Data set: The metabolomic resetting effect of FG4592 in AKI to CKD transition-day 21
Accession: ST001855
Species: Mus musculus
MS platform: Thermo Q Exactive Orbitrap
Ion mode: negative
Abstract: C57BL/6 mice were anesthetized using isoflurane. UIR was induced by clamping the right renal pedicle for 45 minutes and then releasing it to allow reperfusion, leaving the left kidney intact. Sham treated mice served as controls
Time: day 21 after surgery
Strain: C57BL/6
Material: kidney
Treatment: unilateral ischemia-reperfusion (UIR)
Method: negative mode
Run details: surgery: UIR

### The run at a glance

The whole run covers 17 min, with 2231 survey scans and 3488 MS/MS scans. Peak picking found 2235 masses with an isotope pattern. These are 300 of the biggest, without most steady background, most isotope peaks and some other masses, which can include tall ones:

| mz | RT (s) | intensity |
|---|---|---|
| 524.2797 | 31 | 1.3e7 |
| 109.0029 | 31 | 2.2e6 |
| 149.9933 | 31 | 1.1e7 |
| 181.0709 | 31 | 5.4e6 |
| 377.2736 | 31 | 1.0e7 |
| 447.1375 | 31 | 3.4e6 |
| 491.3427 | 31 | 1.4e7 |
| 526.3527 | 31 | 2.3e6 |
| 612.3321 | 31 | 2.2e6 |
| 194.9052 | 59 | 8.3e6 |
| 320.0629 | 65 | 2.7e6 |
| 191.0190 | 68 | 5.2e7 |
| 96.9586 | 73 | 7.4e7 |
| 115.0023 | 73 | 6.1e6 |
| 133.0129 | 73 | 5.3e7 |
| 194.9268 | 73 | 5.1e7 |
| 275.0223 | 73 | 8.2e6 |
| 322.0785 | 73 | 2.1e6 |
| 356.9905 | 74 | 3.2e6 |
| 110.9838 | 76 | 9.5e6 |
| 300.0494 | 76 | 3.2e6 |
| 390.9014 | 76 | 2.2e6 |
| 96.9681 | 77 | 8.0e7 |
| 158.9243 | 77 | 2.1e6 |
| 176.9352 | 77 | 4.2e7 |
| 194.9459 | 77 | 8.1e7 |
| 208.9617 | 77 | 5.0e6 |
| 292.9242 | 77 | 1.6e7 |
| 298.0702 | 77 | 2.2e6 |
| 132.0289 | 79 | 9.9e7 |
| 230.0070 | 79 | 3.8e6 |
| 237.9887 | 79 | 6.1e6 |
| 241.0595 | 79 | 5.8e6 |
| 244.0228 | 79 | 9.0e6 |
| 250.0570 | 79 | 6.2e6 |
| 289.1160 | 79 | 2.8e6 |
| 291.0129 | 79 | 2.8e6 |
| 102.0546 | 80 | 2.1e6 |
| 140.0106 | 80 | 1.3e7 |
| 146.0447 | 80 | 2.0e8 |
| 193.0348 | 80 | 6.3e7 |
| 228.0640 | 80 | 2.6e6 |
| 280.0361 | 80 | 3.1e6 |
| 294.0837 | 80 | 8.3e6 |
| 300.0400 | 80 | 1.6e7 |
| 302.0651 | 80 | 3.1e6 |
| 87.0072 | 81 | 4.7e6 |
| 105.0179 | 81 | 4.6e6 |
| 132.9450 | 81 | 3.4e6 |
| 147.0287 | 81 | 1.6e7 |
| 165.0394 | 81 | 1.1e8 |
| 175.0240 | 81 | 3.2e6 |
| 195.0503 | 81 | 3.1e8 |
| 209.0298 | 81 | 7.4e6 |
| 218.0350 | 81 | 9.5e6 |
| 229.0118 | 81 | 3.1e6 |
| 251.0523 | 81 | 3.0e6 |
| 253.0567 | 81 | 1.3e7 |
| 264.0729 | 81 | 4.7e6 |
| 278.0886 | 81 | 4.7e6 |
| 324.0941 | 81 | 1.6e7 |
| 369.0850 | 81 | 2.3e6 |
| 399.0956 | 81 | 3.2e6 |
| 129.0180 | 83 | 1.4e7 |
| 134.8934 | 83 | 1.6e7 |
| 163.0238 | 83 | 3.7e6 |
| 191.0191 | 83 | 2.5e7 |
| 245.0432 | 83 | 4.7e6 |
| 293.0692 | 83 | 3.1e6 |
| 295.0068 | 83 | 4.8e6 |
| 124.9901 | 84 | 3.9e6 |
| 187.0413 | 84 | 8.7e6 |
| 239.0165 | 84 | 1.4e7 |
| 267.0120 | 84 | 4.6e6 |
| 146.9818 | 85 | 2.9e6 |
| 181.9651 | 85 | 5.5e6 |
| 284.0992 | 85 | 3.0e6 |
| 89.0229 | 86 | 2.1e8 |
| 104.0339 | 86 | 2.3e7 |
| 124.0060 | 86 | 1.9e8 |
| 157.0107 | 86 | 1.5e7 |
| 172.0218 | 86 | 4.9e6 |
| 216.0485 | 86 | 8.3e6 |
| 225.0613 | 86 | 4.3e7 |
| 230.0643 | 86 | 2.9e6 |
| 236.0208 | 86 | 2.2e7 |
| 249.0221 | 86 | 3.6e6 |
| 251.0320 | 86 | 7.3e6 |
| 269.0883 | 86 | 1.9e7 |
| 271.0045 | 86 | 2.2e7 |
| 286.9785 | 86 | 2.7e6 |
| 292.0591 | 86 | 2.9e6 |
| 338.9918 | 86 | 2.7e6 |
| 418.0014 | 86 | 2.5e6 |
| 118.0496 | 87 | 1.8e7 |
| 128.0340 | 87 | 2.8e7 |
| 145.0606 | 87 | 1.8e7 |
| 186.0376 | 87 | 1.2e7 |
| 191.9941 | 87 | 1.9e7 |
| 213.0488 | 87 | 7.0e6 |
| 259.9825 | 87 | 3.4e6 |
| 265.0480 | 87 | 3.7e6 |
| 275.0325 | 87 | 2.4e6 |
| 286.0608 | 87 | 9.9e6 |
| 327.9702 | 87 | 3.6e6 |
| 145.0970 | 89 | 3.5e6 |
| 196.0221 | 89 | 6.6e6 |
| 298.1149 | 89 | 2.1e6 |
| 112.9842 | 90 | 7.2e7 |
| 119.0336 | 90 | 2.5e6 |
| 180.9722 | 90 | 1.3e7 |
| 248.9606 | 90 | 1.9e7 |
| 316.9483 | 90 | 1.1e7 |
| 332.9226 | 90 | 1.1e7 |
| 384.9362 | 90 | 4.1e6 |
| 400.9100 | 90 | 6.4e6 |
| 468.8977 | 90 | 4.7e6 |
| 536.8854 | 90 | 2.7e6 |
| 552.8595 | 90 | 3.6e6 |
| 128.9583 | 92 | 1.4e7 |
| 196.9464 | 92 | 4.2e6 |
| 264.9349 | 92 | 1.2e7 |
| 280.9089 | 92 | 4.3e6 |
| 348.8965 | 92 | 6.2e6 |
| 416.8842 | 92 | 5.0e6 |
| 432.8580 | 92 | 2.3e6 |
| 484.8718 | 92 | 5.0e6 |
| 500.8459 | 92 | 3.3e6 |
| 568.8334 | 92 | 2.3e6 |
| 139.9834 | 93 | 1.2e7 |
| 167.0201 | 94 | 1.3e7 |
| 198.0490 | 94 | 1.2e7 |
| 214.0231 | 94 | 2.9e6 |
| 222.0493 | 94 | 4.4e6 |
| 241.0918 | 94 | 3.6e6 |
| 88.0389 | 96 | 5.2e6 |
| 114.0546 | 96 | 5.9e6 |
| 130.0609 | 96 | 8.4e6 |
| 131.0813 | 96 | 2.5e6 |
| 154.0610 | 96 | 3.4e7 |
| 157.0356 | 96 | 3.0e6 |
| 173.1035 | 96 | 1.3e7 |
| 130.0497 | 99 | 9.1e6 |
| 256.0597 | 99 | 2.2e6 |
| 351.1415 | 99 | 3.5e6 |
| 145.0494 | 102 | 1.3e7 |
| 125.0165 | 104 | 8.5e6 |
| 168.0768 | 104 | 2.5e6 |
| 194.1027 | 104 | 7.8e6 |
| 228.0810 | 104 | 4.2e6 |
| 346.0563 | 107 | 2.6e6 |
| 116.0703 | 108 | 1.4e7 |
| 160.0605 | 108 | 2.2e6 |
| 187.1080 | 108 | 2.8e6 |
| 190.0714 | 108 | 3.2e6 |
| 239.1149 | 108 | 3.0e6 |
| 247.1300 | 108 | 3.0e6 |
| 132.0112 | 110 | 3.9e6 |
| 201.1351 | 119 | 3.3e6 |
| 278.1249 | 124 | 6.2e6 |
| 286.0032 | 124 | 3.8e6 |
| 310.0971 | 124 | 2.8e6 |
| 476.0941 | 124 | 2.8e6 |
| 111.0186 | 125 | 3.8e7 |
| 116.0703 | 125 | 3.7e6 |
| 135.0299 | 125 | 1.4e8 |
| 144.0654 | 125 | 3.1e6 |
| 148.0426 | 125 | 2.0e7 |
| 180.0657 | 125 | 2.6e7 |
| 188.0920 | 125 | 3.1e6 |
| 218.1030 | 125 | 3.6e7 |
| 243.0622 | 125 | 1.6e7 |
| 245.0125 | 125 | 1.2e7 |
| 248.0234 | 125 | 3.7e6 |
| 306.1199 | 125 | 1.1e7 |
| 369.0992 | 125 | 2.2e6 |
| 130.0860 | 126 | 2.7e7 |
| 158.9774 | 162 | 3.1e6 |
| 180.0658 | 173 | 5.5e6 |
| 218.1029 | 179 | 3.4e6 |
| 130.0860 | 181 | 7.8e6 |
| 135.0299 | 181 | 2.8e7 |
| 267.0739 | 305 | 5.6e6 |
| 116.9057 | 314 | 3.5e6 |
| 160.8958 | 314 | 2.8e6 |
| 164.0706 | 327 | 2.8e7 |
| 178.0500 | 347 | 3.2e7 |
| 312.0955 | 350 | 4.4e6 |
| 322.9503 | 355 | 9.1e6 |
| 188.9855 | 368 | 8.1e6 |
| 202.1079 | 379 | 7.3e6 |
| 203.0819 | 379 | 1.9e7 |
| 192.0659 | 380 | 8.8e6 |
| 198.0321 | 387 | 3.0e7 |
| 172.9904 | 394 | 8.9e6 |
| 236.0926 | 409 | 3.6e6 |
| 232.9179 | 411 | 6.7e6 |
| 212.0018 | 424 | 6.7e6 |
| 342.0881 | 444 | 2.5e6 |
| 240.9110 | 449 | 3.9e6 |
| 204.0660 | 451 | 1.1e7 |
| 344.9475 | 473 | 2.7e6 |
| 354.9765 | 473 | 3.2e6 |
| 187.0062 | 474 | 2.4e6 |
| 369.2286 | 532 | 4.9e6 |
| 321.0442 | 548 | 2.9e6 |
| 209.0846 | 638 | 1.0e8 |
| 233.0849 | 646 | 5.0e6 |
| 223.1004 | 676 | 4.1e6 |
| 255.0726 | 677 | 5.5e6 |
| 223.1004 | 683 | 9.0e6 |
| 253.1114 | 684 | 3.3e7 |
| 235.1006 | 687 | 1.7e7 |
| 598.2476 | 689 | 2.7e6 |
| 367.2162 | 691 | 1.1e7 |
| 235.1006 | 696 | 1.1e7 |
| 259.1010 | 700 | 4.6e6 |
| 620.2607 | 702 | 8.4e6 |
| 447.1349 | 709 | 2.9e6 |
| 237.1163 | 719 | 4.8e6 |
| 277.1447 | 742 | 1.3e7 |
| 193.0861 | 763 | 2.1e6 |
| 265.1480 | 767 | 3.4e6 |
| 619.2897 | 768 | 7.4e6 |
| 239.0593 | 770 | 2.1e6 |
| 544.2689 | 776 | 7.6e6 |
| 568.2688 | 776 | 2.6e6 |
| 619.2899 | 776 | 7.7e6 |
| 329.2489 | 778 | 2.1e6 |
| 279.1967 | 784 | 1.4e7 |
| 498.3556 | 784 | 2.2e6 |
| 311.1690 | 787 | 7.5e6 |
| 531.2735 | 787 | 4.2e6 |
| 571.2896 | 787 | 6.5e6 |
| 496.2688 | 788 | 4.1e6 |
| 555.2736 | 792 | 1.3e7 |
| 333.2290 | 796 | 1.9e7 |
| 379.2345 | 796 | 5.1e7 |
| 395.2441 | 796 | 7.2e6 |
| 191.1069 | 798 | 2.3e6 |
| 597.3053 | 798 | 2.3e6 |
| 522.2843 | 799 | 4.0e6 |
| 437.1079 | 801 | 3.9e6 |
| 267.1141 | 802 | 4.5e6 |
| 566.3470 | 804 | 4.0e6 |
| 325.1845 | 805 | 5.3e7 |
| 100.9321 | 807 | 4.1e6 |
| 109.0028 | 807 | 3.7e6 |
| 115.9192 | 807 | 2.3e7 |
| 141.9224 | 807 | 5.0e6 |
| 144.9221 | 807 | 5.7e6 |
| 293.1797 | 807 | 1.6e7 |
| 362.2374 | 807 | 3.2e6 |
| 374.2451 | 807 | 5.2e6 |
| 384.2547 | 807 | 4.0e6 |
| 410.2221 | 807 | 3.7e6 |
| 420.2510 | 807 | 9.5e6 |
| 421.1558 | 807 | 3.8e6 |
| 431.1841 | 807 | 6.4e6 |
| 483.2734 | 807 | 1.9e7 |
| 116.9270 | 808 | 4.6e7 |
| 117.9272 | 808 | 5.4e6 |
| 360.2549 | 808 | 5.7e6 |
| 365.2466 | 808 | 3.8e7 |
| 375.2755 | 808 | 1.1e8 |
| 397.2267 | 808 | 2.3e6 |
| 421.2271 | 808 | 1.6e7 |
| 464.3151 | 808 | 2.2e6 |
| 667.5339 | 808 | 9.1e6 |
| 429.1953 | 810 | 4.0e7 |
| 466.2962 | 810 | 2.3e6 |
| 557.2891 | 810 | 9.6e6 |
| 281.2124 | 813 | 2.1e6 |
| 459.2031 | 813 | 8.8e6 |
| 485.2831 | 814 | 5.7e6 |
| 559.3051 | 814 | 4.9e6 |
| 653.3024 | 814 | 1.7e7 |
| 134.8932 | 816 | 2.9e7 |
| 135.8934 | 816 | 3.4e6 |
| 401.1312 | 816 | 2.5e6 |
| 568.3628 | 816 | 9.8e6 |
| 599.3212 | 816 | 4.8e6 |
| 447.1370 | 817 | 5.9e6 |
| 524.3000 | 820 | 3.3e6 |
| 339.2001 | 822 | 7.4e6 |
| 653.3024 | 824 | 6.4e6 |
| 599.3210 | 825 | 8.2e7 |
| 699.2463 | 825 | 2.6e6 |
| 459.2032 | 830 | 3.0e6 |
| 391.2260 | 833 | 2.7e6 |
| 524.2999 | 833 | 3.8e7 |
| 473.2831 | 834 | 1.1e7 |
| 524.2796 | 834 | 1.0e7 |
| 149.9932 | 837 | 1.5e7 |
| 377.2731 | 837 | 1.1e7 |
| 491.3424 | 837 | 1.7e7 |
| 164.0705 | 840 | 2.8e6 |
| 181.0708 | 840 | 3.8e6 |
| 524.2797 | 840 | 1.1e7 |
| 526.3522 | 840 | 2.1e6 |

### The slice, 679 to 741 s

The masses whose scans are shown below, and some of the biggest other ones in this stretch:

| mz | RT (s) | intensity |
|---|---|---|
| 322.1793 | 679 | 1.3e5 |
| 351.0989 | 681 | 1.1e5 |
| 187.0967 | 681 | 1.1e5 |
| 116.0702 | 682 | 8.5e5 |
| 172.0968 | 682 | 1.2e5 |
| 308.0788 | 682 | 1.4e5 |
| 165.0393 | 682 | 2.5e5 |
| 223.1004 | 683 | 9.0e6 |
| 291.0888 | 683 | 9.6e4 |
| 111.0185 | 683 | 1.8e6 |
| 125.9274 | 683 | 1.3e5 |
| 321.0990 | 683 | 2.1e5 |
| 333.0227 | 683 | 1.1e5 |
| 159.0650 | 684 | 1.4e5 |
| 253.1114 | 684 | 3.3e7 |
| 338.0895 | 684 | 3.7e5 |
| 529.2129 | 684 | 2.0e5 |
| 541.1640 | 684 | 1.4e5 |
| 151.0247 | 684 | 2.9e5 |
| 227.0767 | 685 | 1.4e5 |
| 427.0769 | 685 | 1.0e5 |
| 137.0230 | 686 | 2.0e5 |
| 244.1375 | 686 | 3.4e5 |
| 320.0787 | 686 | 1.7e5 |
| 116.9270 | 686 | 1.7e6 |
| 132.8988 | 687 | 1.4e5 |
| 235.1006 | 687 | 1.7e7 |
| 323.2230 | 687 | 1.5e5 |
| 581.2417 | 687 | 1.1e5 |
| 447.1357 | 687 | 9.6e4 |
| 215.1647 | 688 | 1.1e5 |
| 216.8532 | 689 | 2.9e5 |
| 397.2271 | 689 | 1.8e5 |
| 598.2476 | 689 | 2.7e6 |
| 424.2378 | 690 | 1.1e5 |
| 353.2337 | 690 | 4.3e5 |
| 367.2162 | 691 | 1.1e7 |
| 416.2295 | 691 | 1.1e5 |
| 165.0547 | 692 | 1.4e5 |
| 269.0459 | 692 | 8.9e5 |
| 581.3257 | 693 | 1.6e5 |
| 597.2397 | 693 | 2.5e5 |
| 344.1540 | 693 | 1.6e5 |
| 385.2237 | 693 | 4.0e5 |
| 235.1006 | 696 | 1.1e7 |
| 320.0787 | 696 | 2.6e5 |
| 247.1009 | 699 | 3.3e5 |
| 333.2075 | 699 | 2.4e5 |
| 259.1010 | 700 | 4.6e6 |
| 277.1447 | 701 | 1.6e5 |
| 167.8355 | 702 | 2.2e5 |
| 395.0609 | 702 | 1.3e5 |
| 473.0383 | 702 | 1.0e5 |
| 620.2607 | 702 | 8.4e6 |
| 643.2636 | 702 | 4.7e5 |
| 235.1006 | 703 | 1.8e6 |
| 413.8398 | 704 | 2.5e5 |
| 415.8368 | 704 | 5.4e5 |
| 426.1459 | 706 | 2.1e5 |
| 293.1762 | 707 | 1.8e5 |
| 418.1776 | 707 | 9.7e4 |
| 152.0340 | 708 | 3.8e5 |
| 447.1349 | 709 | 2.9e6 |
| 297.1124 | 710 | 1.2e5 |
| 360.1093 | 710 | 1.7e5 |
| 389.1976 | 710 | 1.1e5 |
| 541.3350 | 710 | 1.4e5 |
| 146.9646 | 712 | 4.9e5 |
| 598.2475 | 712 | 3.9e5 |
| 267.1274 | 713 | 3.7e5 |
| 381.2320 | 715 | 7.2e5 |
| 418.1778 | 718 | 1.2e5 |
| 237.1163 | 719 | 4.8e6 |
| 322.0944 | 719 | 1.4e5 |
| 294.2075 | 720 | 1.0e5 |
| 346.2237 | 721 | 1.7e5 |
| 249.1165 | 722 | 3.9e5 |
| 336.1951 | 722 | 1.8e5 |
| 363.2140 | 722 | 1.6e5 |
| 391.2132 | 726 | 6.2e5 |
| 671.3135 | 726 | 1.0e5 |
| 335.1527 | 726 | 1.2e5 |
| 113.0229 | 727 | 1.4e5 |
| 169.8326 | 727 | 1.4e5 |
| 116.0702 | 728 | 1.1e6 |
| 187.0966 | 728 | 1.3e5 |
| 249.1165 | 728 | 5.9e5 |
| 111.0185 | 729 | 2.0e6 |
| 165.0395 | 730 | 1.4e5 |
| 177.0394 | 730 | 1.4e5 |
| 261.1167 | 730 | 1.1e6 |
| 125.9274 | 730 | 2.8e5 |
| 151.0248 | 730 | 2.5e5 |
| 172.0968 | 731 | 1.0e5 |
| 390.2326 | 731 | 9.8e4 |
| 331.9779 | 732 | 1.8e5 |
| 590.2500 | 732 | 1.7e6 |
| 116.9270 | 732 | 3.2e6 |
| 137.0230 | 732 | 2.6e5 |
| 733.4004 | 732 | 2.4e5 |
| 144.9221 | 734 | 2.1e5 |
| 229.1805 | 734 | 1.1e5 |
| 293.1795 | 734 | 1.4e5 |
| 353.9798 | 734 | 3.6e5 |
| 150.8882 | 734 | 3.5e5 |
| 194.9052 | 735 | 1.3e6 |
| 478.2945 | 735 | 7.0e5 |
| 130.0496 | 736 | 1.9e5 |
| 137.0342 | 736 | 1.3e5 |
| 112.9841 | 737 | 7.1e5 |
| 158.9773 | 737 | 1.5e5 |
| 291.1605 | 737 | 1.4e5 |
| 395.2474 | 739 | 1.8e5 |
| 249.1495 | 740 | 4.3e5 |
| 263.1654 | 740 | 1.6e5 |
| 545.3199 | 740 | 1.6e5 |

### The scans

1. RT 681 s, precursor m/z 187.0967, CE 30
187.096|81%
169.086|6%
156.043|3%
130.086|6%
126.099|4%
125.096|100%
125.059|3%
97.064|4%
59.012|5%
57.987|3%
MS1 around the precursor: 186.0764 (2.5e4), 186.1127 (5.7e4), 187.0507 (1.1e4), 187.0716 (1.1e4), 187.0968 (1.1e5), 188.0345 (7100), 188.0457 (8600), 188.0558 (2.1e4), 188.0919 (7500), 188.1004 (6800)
[M-H]- of C9H16O4, probably Azelaic acid, O=C(O)CCCCCCCC(=O)O. Class: Fatty Acyls. This scan alone may not settle the call.
Chance of each structure for C9H16O4 [M-H]-:
  84% Azelaic acid, O=C(O)CCCCCCCC(=O)O
  16% not listed
Peaks:
  59.012 C2H3O2- acetate or sugar cross-ring ion
  125.096 C8H13O-
  169.086 C9H13O3-
  187.096 C9H15O4- (precursor)

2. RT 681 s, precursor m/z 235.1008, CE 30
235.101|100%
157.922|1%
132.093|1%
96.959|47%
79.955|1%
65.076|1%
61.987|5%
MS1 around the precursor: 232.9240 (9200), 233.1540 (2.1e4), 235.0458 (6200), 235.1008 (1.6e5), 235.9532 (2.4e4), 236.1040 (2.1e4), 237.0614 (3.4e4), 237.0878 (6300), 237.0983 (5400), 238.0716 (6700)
Tentative formulas, best first: C10H19O4S- 0.71. If right, neutral C10H20O4S, [M-H]-.

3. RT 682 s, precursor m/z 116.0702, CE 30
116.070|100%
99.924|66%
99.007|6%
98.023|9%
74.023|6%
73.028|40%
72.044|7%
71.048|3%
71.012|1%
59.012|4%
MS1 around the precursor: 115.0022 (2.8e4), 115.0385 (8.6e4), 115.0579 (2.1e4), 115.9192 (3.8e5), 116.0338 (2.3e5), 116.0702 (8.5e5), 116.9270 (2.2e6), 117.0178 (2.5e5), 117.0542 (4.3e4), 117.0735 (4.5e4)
Ion C5H10NO2-, likely [M-H]- of C5H11NO2; structure open.

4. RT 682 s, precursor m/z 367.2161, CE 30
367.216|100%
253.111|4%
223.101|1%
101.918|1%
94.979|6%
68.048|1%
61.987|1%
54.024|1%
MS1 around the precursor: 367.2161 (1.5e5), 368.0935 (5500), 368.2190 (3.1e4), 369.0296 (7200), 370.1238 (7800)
Tentative formulas, best first: C16H36N2O3PS- 0.13.

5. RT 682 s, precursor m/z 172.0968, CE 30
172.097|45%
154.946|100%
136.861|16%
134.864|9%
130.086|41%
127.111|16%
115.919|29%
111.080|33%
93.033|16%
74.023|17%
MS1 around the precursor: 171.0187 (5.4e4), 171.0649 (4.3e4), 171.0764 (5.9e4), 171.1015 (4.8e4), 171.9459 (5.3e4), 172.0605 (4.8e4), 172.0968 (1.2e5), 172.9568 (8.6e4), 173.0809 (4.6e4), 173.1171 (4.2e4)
Ion C8H14NO3-, likely [M-H]- of C8H15NO3; structure open. The spectrum may be mixed.

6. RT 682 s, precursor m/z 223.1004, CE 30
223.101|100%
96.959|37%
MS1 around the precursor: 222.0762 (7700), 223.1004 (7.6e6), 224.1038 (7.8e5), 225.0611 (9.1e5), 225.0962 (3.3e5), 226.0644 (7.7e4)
Ion C9H19O4S-, likely [M-H]- of C9H20O4S; structure open.
Chance of each structure for C9H20O4S [M-H]-:
  11% Monononyl sulfate, CCCCCCCCCOS(=O)(=O)O
  3% 7-methyloctyl hydrogen sulfate, CC(C)CCCCCCOS(=O)(=O)O
  3% 3-methyloctyl hydrogen sulfate, CCCCCC(C)CCOS(=O)(=O)O
  83% not listed
Peaks:
  96.959 HO4S-
  223.101 C9H19O4S- (precursor)

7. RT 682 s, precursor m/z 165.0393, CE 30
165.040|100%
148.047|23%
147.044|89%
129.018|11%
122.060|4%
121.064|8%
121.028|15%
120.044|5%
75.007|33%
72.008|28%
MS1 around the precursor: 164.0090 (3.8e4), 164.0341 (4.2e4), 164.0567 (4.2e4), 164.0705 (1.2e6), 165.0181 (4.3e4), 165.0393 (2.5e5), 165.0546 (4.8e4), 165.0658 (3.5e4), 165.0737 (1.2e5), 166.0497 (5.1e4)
The ion is C5H9O6-. The spectrum may be mixed.

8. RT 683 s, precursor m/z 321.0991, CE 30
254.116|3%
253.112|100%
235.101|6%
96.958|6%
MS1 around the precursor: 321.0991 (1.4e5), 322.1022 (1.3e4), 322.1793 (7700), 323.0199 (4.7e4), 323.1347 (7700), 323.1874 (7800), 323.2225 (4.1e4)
Tentative formulas, best first: C13H21O7S- 0.08.

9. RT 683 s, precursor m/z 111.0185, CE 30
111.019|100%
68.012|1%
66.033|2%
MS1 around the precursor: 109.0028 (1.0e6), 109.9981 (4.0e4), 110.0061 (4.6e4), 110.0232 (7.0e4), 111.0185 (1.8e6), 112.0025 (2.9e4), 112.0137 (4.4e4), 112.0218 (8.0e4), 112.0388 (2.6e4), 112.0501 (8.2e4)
Best ion formula, uncertain: C4H3N2O2-. This scan alone may not settle the call.

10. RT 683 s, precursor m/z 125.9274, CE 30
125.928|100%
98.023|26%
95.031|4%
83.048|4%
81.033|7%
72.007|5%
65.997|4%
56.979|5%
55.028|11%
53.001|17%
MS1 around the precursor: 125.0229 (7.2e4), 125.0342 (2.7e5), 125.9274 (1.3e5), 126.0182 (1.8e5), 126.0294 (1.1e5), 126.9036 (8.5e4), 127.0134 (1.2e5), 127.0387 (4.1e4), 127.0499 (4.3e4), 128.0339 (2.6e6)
No annotation. The spectrum may be mixed.

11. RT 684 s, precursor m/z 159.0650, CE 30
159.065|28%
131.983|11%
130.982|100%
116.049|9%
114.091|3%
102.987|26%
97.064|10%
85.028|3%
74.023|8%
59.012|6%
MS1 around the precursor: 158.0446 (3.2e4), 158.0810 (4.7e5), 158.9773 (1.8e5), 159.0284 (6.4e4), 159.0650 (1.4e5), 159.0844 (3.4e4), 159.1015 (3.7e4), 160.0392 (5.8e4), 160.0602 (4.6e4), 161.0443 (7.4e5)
Best ion formula, uncertain: C7H11O4-. Much of the strong signal is not assigned to this ion. The spectrum may be mixed.

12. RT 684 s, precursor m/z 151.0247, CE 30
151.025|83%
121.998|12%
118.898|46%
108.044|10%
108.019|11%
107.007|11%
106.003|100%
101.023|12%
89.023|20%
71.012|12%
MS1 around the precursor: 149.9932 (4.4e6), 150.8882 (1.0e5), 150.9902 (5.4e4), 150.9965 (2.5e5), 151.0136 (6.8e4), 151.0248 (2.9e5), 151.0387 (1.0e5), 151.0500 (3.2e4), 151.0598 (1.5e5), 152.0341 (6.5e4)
Precursor loses CH3NO to 106.003. Small ions: 89.023 C3H5O3-, 71.012 C3H3O2-. Often a marker: 89.023 (lactate); isomers are possible. The spectrum may be mixed.

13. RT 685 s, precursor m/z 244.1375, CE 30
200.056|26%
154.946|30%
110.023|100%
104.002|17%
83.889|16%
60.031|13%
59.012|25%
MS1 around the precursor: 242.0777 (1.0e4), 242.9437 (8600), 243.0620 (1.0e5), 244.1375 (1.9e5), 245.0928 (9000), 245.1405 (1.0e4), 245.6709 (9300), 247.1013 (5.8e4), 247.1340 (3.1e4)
Tentative formulas, best first: C12H22NO2S- 0.11. Small ions: 59.012 C2H3O2-.

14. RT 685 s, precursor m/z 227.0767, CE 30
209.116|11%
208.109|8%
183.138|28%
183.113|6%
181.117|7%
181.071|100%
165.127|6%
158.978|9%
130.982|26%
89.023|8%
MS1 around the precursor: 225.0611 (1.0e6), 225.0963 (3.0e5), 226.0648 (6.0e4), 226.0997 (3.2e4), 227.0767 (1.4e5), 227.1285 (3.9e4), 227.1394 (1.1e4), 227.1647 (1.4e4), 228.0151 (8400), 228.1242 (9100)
The ion is C7H15O8-.
Peaks:
  89.023 C3H5O3-
  181.071 C6H13O6-

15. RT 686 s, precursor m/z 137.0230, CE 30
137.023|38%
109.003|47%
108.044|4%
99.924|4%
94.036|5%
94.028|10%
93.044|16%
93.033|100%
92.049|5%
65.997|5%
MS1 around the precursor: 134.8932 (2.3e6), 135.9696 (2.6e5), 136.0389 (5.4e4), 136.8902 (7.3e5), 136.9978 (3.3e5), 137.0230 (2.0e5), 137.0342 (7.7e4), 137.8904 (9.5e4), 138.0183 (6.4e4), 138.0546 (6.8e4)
Ion C7H5O3-, likely [M-H]- of C7H6O3; structure open. This scan alone may not settle the call. The spectrum may be mixed.
Chance of each structure for C7H6O3 [M-H]-:
  28% Salicylic acid, O=C(O)c1ccccc1O
  10% 3-hydroxybenzoic acid, O=C(O)c1cccc(O)c1
  9% 4-Hydroxybenzoic acid, O=C(O)c1ccc(O)cc1
  53% not listed
Peaks:
  93.033 C6H5O-
  137.023 C7H5O3- (precursor)

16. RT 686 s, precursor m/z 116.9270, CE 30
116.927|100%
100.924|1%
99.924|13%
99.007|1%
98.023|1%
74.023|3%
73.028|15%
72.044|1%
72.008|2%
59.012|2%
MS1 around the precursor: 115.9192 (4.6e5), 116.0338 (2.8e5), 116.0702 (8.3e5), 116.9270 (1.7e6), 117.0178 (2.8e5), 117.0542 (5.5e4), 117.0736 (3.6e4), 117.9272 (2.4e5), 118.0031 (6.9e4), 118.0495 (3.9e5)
Unknown.

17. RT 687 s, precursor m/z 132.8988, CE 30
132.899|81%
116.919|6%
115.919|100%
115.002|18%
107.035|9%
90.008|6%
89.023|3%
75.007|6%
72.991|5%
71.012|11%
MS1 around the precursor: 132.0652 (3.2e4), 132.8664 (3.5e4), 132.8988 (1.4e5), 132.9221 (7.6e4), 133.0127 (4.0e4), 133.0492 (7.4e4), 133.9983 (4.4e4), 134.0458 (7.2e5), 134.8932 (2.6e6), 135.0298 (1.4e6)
No annotation. The spectrum may be mixed.

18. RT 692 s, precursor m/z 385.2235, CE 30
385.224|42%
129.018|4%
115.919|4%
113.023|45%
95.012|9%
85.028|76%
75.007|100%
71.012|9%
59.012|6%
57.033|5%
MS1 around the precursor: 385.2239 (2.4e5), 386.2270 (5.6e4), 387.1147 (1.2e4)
Ion C20H33O7-, likely [M-H]- of C20H34O7; structure open.
Peaks:
  57.033 C3H5O-
  59.012 C2H3O2-
  71.012 C3H3O2-
  75.007 C2H3O3-
  85.028 C4H5O2-
  95.012 C5H3O2-
  113.023 C5H5O3-
  385.224 C20H33O7- (precursor)

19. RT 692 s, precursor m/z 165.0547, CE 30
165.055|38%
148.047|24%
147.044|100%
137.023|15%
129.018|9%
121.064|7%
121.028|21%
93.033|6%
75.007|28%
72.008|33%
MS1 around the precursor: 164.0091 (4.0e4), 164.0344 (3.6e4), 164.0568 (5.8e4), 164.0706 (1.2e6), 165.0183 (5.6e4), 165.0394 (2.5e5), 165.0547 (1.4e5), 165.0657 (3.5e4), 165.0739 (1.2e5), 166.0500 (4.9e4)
The ion is C9H9O3-.
Peaks:
  75.007 C2H3O3-
  93.033 C6H5O-
  121.028 C7H5O2-
  121.064 C8H9O-
  137.023 C7H5O3-
  147.044 C9H7O2-
  165.055 C9H9O3- (precursor)

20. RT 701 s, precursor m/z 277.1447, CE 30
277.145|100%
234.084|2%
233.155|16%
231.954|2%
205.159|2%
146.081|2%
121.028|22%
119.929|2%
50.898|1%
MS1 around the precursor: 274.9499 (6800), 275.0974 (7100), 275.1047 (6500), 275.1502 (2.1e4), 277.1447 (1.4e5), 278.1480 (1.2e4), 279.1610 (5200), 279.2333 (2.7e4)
Ion C16H21O4-, likely [M-H]- of C16H22O4; structure open. Class: Benzene and substituted derivatives.
Chance of each structure for C16H22O4 [M-H]-:
  7% Mono(2-ethylhexyl) terephthalate, CCCCC(CC)COC(=O)c1ccc(C(=O)O)cc1
  5% 3-(2-ethylhexoxycarbonyl)benzoic acid, CCCCC(CC)COC(=O)c1cccc(C(=O)O)c1
  88% not listed
Peaks:
  121.028 C7H5O2-
  205.159 C14H21O-
  233.155 C15H21O2-
  277.145 C16H21O4- (precursor)

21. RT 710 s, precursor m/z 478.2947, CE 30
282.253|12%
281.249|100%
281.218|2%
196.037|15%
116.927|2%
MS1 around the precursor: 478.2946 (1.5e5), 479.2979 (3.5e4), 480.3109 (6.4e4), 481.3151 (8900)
Lipid: LPE 18:1 (C23H46NO7P, [M-H]-).
Peaks:
  281.249 C18H33O2-

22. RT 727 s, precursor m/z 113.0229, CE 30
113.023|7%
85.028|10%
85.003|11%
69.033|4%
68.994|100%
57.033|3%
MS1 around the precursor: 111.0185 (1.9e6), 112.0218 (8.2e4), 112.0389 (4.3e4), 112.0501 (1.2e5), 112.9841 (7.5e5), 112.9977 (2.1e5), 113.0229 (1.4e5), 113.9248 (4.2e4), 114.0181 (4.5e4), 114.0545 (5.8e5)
Ion C5H5O3-, likely [M-H]- of C5H6O3; structure open. Much of the strong signal is not assigned to this ion. The spectrum may be mixed.

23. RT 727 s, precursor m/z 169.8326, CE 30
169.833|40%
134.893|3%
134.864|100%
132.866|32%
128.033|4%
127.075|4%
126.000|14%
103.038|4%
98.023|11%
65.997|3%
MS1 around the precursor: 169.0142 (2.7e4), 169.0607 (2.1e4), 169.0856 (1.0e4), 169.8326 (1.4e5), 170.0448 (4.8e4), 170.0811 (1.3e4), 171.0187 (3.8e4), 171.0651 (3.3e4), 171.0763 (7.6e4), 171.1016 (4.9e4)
Likely inorganic or metal-containing ion.

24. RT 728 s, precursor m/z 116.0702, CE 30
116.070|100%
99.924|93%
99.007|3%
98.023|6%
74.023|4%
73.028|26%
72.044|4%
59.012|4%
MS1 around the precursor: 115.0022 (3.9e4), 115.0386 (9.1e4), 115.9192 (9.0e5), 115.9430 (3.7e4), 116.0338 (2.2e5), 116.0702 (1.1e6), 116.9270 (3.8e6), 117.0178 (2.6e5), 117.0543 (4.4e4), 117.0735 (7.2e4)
The ion is C5H10NO2-. The spectrum may be mixed.

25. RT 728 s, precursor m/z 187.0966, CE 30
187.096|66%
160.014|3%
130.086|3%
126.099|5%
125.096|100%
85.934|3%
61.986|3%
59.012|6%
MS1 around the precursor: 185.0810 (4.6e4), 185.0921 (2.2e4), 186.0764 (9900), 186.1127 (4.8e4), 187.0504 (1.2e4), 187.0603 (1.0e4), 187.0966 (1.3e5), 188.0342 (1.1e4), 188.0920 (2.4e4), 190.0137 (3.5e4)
Ion C9H15O4-, likely [M-H]- of C9H16O4; structure open. This scan alone may not settle the call.
Chance of each structure for C9H16O4 [M-H]-:
  14% Azelaic acid, O=C(O)CCCCCCCC(=O)O
  86% not listed
Peaks:
  59.012 C2H3O2-
  125.096 C8H13O-
  187.096 C9H15O4- (precursor)

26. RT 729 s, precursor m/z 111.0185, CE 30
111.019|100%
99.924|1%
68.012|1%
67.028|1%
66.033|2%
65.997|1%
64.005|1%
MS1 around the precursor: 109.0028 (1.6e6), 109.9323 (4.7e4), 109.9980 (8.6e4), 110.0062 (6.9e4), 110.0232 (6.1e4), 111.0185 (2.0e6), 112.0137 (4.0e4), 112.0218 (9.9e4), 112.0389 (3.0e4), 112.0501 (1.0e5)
Ion C4H3N2O2-, likely [M-H]- of C4H4N2O2; structure open.
Chance of each structure for C4H4N2O2 [M-H]-:
  14% 4-hydroxy-1H-pyrimidin-6-one, O=c1cc(O)nc[nH]1
  10% Uracil, O=c1cc[nH]c(=O)[nH]1
  76% not listed
Peaks:
  65.997 C3NO-
  67.028 C3H3N2-
  68.012 C3H2NO-
  111.019 C4H3N2O2- (precursor)

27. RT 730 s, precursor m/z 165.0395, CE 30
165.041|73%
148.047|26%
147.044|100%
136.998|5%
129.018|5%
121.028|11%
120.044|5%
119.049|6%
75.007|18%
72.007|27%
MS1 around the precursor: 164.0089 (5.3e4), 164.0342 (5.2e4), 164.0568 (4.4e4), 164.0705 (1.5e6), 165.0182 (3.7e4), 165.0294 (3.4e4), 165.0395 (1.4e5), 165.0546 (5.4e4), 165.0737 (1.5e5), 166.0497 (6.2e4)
The ion is C5H9O6-. The spectrum may be mixed.

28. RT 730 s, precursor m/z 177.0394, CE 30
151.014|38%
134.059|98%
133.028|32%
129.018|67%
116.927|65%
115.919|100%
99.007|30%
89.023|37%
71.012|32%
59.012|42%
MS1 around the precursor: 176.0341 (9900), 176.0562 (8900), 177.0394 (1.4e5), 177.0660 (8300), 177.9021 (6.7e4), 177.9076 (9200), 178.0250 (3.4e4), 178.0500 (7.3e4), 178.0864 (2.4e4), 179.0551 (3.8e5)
Small ions: 89.023 C3H5O3-, 71.012 C3H3O2-, 59.012 C2H3O2-. Often a marker: 89.023 (lactate); isomers are possible.

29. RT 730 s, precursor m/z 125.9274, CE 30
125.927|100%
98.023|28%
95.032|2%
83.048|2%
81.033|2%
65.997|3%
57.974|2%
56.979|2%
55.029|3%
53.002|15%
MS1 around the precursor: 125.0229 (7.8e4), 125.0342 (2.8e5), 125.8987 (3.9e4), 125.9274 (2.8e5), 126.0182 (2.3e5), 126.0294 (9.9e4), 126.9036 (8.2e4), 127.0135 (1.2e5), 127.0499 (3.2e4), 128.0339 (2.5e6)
Unassigned. The spectrum may be mixed.

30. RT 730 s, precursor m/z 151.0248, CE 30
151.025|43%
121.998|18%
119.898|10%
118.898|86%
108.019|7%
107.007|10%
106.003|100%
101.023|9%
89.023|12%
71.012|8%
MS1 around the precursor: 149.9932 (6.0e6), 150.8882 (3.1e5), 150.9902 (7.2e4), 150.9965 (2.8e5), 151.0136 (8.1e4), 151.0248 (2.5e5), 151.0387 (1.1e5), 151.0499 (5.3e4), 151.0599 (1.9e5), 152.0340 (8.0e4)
Precursor loses CH3NO to 106.003. Small ions: 89.023 C3H5O3-, 71.012 C3H3O2-. The spectrum may be mixed.

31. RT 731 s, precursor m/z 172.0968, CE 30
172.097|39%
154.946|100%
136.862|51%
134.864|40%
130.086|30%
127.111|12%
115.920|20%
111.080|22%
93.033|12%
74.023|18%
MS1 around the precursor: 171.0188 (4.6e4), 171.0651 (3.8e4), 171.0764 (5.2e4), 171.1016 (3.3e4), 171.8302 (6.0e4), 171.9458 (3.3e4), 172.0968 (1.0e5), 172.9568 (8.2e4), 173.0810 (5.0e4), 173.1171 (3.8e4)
Ion C8H14NO3-, likely [M-H]- of C8H15NO3; structure open. Much of the strong signal is not assigned to this ion. The spectrum may be mixed.

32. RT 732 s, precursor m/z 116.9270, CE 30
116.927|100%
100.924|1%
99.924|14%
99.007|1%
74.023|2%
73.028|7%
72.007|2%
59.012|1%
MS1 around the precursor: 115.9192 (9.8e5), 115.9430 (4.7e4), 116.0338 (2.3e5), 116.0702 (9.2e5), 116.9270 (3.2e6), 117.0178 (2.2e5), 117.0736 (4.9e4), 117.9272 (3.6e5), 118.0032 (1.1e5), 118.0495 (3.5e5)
Unknown.

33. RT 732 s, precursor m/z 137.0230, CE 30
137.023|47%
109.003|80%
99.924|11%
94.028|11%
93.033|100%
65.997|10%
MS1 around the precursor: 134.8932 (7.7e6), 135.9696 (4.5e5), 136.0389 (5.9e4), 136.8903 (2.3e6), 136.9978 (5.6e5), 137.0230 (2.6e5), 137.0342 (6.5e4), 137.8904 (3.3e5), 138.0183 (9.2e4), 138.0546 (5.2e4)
Ion C7H5O3-, likely [M-H]- of C7H6O3; structure open. The spectrum may be mixed.

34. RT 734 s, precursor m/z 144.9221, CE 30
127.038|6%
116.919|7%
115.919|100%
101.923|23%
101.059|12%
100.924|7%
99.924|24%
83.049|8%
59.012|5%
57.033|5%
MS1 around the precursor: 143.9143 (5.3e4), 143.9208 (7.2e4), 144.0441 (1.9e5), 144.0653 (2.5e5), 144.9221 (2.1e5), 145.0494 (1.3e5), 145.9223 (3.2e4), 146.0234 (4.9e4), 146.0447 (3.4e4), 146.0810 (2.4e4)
Probably not a sample metabolite as such: iron adduct ion, FeC2HO4-.

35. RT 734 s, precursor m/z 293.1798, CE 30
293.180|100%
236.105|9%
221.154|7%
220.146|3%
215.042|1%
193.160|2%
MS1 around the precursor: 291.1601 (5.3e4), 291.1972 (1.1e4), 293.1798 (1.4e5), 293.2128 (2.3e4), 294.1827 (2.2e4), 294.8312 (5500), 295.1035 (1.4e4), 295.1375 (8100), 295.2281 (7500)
Best ion formula, uncertain: C14H29O4S-.
Chance of each structure for C14H30O4S [M-H]-:
  33% sodium-tetradecyl-sulfate, CCCCC(CC)CCC(CC(C)C)OS(=O)(=O)O
  67% not listed
Peaks:
  193.160 C13H21O-
  293.180 C14H29O4S- (precursor)

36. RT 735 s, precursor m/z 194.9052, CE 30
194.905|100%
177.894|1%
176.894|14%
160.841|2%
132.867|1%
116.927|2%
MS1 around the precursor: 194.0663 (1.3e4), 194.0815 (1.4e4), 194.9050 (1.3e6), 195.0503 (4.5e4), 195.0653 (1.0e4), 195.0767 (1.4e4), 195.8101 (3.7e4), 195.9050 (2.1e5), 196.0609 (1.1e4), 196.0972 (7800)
Likely inorganic or metal-containing ion.

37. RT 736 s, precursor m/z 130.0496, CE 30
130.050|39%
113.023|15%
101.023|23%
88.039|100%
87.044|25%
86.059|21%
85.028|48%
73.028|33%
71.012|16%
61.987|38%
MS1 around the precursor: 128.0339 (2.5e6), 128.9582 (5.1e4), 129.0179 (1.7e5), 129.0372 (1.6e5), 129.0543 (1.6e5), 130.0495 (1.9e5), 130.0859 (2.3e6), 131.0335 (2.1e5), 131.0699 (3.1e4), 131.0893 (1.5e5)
The ion is C5H8NO3-.
Peaks:
  71.012 C3H3O2-
  73.028 C3H5O2-
  85.028 C4H5O2-
  86.059 C4H8NO-
  87.044 C4H7O2-
  88.039 C3H6NO2-
  101.023 C4H5O3-
  113.023 C5H5O3-
  130.050 C5H8NO3- (precursor)

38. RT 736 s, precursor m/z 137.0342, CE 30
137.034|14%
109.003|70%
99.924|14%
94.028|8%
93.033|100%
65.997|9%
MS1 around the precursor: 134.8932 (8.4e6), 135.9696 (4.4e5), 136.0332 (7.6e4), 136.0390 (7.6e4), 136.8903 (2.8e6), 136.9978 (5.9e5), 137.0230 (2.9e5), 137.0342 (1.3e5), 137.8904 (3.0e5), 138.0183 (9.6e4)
Best ion formula, uncertain: C6H5N2O2-. This scan alone may not settle the call. The spectrum may be mixed.

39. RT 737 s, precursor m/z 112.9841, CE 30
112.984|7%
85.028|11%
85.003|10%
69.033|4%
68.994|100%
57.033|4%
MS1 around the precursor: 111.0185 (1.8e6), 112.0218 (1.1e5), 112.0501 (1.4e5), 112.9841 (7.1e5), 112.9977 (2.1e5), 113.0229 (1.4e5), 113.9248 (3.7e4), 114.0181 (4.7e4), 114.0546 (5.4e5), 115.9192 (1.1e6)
[M-H]- of C2HF3O2, probably Trifluoroacetic acid, O=C(O)C(F)(F)F. This scan alone may not settle the call.
Chance of each structure for C2HF3O2 [M-H]-:
  77% Trifluoroacetic acid, O=C(O)C(F)(F)F
  23% not listed
Peaks:
  68.994 CF3-
  112.984 C2F3O2- (precursor)

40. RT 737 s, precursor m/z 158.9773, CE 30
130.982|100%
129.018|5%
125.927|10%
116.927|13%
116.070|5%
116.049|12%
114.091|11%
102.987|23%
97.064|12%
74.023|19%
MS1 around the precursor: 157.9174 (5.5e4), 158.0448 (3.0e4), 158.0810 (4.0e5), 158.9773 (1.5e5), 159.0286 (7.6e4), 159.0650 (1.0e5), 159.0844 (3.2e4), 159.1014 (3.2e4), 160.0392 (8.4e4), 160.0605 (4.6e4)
Precursor loses CO to 130.982. The spectrum may be mixed.

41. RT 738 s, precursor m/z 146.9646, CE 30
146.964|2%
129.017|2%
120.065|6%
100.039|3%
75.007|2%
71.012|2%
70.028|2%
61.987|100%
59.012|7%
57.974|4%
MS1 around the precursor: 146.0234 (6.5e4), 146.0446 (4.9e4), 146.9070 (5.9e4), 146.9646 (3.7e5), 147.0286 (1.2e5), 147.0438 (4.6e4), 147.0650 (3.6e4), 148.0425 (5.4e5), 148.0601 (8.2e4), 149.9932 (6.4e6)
Unknown.

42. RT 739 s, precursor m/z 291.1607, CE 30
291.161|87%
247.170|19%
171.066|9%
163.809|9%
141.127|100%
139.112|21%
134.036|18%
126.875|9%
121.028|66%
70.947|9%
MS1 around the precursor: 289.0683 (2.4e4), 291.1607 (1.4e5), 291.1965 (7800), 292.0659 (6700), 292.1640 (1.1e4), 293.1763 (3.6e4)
[M-H]- of C17H24O4; a weak lead is 2-nonoxycarbonylbenzoic acid, CCCCCCCCCOC(=O)c1ccccc1C(=O)O or something close to it.
Chance of each structure for C17H24O4 [M-H]-:
  27% 2-nonoxycarbonylbenzoic acid, CCCCCCCCCOC(=O)c1ccccc1C(=O)O
  20% monoisononyl phthalate, CC(C)CCCCCCOC(=O)c1ccccc1C(=O)O
  53% not listed
Peaks:
  121.028 C7H5O2-
  139.112 C9H15O-
  141.127 C9H17O-
  171.066 C8H11O4-
  247.170 C16H23O2-

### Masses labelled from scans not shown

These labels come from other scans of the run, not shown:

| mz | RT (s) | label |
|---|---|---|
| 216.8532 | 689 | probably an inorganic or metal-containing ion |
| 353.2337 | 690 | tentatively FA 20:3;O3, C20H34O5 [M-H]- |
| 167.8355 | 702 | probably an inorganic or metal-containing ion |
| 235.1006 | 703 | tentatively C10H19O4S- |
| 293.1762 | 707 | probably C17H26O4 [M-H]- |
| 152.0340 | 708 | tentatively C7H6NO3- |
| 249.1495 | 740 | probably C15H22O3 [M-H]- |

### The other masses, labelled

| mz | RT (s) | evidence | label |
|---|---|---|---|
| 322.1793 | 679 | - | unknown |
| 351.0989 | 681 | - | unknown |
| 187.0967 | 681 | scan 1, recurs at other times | likely Azelaic acid, C9H16O4 [M-H]- (perhaps background, or a peak's tail) |
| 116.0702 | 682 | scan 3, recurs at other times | probably C5H11NO2 [M-H]- (perhaps background, or a peak's tail) |
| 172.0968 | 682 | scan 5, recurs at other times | probably C8H15NO3 [M-H]- (the spectrum may be mixed) (perhaps background, or a peak's tail) |
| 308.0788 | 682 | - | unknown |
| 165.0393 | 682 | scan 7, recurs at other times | probably C5H9O6- (the spectrum may be mixed) (perhaps background, or a peak's tail) |
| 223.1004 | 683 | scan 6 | probably C9H20O4S [M-H]- |
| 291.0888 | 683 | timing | probably [M-H+HCOONa]- of the molecule that gives 223.1004 (C9H20O4S) |
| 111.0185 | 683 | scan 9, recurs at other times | tentatively C4H3N2O2- (perhaps background, or a peak's tail) |
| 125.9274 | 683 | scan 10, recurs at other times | unknown (perhaps background, or a peak's tail) |
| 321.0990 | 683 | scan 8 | unknown |
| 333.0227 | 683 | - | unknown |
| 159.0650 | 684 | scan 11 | tentatively C7H11O4- (the spectrum may be mixed) |
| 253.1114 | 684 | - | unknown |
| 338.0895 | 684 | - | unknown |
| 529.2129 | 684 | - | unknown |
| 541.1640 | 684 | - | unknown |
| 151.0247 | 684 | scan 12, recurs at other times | unknown (perhaps background, or a peak's tail) |
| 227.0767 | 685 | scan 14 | C7H15O8- |
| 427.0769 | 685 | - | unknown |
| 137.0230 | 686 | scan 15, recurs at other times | probably C7H6O3 [M-H]- (the spectrum may be mixed) (perhaps background, or a peak's tail) |
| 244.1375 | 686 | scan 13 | unknown |
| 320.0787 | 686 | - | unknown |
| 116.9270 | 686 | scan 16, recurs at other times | unknown (perhaps background, or a peak's tail) |
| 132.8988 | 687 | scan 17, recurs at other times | unknown (perhaps background, or a peak's tail) |
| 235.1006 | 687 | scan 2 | unknown |
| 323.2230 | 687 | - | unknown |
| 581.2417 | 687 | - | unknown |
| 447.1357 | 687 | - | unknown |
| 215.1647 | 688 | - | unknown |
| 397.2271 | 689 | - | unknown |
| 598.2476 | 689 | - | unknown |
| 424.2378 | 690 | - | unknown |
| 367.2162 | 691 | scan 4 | unknown |
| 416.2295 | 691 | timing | probably [M+NO3]- of the molecule that gives 353.2337 (tentatively FA 20:3;O3) |
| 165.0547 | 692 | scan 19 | C9H9O3- |
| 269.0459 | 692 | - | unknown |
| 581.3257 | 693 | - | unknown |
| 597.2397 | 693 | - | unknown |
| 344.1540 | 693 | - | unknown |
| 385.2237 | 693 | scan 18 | probably C20H34O7 [M-H]- |
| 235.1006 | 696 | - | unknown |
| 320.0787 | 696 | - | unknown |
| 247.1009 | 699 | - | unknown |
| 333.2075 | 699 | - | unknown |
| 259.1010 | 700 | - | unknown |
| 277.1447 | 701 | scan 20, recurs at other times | probably C16H22O4 [M-H]- (perhaps background, or a peak's tail) |
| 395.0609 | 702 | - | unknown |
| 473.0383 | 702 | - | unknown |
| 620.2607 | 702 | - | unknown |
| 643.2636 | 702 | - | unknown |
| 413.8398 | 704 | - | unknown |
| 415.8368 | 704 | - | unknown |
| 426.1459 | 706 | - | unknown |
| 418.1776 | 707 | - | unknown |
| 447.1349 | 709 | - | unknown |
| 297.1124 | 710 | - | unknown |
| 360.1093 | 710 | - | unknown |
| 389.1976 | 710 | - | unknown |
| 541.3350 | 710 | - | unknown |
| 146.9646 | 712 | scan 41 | unknown |
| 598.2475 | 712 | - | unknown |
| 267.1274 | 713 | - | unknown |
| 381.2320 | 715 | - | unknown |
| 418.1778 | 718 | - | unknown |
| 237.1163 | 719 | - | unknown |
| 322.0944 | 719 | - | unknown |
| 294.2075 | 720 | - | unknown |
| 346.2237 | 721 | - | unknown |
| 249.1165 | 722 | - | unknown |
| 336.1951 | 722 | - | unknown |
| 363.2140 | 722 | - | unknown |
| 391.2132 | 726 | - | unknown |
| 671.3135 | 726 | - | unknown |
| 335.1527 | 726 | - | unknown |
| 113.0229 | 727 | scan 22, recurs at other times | probably C5H6O3 [M-H]- (the spectrum may be mixed) (perhaps background, or a peak's tail) |
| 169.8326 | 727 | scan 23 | probably an inorganic or metal-containing ion |
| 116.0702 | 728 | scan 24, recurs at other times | probably C5H10NO2- (the spectrum may be mixed) (perhaps background, or a peak's tail) |
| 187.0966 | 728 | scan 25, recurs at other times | probably C9H16O4 [M-H]- (perhaps background, or a peak's tail) |
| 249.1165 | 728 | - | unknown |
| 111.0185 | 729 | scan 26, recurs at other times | probably C4H4N2O2 [M-H]- (perhaps background, or a peak's tail) |
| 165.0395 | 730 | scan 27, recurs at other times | probably C5H9O6- (the spectrum may be mixed) (perhaps background, or a peak's tail) |
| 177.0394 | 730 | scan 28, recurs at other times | unknown (perhaps background, or a peak's tail) |
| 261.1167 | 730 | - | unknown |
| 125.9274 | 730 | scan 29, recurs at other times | unknown (perhaps background, or a peak's tail) |
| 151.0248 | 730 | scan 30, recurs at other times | unknown (perhaps background, or a peak's tail) |
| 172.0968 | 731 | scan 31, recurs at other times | probably C8H15NO3 [M-H]- (the spectrum may be mixed) (perhaps background, or a peak's tail) |
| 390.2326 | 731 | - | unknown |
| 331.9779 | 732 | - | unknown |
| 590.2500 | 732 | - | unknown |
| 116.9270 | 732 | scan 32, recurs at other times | unknown (perhaps background, or a peak's tail) |
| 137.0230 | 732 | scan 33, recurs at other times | probably C7H6O3 [M-H]- (the spectrum may be mixed) (perhaps background, or a peak's tail) |
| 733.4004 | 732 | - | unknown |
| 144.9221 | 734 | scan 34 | probably an iron adduct ion |
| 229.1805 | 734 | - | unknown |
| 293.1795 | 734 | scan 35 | tentatively C14H29O4S- |
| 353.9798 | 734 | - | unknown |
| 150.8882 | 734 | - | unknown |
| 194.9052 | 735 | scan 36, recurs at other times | probably an inorganic or metal-containing ion (perhaps background, or a peak's tail) |
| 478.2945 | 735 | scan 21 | LPE 18:1, C23H46NO7P [M-H]- |
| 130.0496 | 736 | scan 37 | C5H8NO3- |
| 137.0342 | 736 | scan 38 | tentatively C6H5N2O2- (the spectrum may be mixed) |
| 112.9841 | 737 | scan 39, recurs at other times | likely Trifluoroacetic acid, C2HF3O2 [M-H]-, usually a lab contaminant (perhaps background, or a peak's tail) |
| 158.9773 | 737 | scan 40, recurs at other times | unknown (perhaps background, or a peak's tail) |
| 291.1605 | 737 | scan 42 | tentatively 2-nonoxycarbonylbenzoic acid or an isomer, C17H24O4 [M-H]-, usually a lab contaminant |
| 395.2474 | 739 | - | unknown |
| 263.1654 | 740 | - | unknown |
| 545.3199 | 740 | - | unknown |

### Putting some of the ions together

- At 683 s, 2 masses probably come from one molecule, C9H20O4S: 223.1004 [M-H]- and 291.0888 [M-H+HCOONa]-.
- At 690 s, 2 masses probably come from one molecule, tentatively FA 20:3;O3 (C20H34O5): 353.2337 [M-H]- and 416.2295 [M+NO3]-.